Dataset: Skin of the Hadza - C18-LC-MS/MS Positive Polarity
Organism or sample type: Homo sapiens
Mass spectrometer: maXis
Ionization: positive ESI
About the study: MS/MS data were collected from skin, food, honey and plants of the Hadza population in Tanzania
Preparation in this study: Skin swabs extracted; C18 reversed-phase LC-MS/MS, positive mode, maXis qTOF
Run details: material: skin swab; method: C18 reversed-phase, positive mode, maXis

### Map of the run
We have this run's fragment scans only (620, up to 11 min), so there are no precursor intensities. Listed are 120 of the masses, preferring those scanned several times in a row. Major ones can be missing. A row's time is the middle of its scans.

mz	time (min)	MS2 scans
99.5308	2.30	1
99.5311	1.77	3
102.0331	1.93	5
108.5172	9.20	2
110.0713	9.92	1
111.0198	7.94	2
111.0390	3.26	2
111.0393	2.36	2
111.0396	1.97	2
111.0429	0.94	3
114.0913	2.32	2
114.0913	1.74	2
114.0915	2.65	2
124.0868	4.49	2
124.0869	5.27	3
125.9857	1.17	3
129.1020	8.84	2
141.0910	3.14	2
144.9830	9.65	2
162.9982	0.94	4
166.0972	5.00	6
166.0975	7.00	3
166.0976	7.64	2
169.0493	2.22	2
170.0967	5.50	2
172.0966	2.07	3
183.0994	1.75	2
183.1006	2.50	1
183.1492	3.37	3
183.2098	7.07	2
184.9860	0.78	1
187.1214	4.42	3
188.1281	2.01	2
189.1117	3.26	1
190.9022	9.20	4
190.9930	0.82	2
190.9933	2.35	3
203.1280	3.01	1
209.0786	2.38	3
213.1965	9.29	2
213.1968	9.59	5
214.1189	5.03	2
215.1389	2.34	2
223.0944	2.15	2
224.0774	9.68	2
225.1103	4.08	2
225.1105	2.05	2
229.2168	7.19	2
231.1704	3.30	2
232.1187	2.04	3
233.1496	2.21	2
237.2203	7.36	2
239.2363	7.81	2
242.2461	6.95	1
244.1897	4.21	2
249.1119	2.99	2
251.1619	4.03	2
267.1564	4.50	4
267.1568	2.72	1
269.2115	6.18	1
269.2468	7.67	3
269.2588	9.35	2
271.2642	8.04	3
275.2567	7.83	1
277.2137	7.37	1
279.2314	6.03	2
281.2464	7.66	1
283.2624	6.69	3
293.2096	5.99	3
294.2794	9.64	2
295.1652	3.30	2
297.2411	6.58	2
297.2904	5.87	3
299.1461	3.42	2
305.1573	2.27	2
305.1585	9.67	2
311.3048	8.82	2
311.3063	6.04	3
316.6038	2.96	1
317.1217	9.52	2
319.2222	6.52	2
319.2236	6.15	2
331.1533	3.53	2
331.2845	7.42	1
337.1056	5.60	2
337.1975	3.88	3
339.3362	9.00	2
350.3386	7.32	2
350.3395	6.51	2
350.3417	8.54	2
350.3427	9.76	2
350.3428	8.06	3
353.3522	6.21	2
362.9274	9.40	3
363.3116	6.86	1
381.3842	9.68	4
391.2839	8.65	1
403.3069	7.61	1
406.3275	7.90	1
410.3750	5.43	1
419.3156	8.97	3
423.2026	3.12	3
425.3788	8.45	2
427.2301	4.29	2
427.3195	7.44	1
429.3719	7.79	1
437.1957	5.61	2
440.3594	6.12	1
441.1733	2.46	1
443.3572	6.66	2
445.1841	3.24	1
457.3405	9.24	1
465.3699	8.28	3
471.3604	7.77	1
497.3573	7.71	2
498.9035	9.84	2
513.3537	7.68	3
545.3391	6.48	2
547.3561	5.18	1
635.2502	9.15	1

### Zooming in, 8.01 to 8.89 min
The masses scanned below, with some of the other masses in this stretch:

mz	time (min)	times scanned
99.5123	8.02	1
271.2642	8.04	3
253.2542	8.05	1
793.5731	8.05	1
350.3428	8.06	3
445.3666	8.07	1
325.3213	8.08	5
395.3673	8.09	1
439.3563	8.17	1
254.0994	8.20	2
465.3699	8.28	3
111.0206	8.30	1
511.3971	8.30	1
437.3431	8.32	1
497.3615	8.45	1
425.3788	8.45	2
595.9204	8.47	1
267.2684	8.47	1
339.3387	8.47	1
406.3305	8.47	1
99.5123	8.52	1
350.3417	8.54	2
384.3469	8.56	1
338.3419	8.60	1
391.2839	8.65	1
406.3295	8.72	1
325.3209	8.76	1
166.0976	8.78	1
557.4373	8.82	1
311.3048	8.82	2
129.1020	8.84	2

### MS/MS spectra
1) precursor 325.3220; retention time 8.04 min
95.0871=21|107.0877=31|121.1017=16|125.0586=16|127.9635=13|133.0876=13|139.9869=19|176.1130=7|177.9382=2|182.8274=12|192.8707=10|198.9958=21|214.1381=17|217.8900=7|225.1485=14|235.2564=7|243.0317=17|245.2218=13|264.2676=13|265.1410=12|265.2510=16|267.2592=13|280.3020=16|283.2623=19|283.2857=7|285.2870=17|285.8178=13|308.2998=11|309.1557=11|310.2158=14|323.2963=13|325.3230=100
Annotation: Mass differences fit CH3NO to 280.3020. By mass alone: 121.1017 C9H13+, 95.0871 C7H11+.

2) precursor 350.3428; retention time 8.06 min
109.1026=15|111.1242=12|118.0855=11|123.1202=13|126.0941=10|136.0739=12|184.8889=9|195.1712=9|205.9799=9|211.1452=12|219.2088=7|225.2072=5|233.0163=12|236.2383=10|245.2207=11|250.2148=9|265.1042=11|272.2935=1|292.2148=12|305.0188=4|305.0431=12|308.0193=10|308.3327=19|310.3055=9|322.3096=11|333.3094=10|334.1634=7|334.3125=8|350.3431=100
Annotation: Tentative composition C23H44NO+.

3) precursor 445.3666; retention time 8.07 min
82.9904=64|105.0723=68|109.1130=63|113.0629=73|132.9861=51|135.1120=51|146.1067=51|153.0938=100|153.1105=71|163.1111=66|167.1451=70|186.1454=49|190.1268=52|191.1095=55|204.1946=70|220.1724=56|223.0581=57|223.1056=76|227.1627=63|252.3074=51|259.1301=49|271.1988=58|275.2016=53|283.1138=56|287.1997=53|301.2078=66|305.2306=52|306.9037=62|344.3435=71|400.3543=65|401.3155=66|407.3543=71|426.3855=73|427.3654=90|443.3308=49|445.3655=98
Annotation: Tentative composition C29H49O3+. This spectrum alone may not be enough to confirm it. Some main peaks are unassigned, so the spectrum may be mixed.

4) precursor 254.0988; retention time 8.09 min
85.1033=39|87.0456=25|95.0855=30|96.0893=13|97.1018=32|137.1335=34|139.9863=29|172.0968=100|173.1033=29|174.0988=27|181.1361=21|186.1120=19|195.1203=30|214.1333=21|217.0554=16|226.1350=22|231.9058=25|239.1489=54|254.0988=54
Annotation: By mass alone: 97.1018 C7H13+, 87.0456 C4H7O2+.

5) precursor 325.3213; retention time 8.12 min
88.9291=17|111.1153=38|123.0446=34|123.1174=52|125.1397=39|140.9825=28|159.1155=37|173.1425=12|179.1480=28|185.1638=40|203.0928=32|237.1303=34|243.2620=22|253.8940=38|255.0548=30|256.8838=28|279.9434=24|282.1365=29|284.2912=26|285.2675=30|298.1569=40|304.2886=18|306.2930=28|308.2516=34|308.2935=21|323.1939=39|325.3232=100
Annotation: Mass differences fit NH3 to 308.2935. By mass alone: 123.1174 C9H15+.

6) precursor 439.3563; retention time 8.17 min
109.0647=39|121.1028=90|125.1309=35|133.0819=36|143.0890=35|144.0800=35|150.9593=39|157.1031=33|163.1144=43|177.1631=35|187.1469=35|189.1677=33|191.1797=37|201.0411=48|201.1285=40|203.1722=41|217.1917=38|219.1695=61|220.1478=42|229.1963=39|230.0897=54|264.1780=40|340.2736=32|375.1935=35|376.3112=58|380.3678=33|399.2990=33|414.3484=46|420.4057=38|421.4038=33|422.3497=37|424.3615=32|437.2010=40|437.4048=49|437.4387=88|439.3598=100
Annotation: Tentative composition C30H47O2+. This spectrum alone may not be enough to confirm it. Some main peaks are unassigned, so the spectrum may be mixed.

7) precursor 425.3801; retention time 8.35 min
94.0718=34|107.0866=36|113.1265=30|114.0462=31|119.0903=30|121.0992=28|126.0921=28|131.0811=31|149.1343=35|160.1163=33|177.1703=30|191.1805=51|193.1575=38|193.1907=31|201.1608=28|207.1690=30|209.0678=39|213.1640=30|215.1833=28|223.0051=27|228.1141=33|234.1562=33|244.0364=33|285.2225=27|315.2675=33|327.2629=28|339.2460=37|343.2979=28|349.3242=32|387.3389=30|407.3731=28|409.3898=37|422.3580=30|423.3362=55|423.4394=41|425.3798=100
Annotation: Tentative composition C30H49O+. Some main peaks are unassigned, so the spectrum may be mixed.

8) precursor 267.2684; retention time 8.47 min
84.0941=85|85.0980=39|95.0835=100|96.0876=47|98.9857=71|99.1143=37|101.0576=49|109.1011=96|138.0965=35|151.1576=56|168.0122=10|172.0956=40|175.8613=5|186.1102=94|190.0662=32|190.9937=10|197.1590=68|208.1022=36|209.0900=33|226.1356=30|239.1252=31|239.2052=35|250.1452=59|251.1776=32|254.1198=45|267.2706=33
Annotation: Tentative composition C18H35O+. A better scan would help confirm this. Some main peaks are unassigned, so the spectrum may be mixed.

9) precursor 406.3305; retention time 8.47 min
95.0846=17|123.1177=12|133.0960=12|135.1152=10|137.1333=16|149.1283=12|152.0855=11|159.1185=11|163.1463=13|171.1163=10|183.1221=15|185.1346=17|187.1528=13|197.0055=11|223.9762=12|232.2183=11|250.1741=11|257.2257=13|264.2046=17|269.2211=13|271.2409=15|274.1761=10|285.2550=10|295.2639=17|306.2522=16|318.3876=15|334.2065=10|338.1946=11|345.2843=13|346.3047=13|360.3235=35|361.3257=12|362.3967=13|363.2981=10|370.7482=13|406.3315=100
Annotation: Tentative composition C25H44NO3+. A better scan would help confirm this.

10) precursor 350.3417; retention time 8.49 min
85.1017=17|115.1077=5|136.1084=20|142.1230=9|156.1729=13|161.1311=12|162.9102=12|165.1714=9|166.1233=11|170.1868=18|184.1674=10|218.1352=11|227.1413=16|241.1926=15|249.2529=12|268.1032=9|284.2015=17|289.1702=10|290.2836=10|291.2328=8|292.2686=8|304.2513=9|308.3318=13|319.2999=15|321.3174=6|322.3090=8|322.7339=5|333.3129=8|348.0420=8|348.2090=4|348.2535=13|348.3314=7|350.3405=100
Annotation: Mass differences fit C2H4 to 322.3090, CH5N to 319.2999, C2H2O to 308.3318. By mass alone: 85.1017 C6H13+.

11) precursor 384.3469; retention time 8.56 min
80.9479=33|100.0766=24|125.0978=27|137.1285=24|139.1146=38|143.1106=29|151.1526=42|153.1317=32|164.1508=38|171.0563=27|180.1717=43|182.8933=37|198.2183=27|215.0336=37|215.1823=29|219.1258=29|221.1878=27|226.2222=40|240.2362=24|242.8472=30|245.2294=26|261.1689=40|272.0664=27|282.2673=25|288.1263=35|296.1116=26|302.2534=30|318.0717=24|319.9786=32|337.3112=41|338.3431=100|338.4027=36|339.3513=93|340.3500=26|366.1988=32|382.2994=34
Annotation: Tentative composition C23H46NO3+. Some main peaks are unassigned, so the spectrum may be mixed.

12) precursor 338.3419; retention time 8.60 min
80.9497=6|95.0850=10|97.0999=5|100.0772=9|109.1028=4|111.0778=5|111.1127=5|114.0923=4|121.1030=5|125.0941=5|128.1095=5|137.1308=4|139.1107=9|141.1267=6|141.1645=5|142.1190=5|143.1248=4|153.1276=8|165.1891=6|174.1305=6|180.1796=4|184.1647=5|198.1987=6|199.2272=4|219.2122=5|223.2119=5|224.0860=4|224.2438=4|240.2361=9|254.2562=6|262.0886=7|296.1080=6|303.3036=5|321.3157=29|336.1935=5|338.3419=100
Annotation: Probably FA 22:1 amide, C22H43NO, as [M+H]+.

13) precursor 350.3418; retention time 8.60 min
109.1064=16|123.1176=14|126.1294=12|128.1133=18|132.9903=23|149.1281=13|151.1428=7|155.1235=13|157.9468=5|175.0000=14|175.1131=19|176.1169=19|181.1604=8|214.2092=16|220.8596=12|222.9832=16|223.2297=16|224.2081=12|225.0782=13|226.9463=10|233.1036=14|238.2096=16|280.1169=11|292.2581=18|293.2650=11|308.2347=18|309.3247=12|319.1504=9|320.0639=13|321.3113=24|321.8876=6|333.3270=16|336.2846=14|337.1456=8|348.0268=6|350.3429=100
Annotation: By mass alone: 149.1281 C6H17N2O2+, 126.1294 C8H16N+, 123.1176 C9H15+.

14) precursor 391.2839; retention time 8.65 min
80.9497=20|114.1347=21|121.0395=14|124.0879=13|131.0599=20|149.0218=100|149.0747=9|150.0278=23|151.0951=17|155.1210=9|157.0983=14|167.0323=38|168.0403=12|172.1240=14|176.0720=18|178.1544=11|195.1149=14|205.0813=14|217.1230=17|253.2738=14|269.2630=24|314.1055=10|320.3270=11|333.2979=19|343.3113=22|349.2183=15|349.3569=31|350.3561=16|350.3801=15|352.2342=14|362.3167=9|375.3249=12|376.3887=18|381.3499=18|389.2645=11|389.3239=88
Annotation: Composition C24H39O4+; not identified further. A better scan would help confirm this. Some main peaks are unassigned, so the spectrum may be mixed.

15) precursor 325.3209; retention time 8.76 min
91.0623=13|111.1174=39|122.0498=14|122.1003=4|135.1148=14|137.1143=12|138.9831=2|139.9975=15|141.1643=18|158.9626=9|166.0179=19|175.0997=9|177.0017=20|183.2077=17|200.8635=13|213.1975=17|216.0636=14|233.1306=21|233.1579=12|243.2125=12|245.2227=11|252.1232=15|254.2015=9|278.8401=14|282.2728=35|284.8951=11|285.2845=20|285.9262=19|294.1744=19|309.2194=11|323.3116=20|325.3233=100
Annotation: By mass alone: 141.1643 C10H21+, 111.1174 C8H15+.

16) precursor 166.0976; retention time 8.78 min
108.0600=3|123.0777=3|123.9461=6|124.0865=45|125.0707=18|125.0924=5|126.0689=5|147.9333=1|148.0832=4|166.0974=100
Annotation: Tentative composition C8H12N3O+. A better scan would help confirm this. Estimated probability 0.87.
Peaks: m/z 124.0865 C6H10N3+ (C2H2O lost); m/z 125.0707 C6H9N2O+ (C2H3N lost); m/z 166.0974 C8H12N3O+ precursor

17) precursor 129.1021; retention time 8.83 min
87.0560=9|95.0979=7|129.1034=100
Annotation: C6H13N2O+; most likely C6H12N2O as [M+H]+. No structure assigned. A better scan would help confirm this. Estimated probability 0.79.
Peaks: m/z 87.0560 C3H7N2O+ (C3H6 lost); m/z 129.1034 C6H13N2O+ precursor

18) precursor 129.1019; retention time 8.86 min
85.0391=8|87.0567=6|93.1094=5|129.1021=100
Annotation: C6H13N2O+; most likely C6H12N2O as [M+H]+. No structure assigned. Estimated probability 0.85.
Peaks: m/z 85.0391 C3H5N2O+ (C3H8 lost); m/z 87.0567 C3H7N2O+ (C3H6 lost); m/z 129.1021 C6H13N2O+ precursor

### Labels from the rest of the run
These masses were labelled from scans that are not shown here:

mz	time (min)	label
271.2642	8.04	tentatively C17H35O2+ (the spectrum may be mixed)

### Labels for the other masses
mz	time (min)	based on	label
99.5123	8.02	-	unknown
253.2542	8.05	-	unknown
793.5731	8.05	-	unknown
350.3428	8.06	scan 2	tentatively C23H44NO+
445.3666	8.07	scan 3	tentatively C29H49O3+ (the spectrum may be mixed)
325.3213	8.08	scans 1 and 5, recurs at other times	unknown (perhaps background, or a peak's tail)
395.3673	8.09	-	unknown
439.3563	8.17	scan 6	tentatively C30H47O2+ (the spectrum may be mixed)
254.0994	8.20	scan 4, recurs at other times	unknown (perhaps background, or a peak's tail)
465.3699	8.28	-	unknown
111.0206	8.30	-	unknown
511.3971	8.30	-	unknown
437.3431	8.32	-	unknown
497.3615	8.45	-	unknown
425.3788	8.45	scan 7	tentatively C30H49O+ (the spectrum may be mixed)
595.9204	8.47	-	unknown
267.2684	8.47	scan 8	tentatively C18H35O+ (the spectrum may be mixed)
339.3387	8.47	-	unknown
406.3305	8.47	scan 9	tentatively C25H44NO3+
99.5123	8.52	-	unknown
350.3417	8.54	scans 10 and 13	unknown
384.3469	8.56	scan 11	tentatively C23H46NO3+ (the spectrum may be mixed)
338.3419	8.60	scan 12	likely FA 22:1 amide, C22H43NO [M+H]+, usually a lab contaminant
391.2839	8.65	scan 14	probably C24H39O4+ (the spectrum may be mixed)
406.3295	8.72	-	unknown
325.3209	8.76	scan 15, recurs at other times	unknown (perhaps background, or a peak's tail)
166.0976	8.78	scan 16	tentatively C8H12N3O+
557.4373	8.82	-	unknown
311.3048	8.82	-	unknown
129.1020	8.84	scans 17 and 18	probably C6H12N2O [M+H]+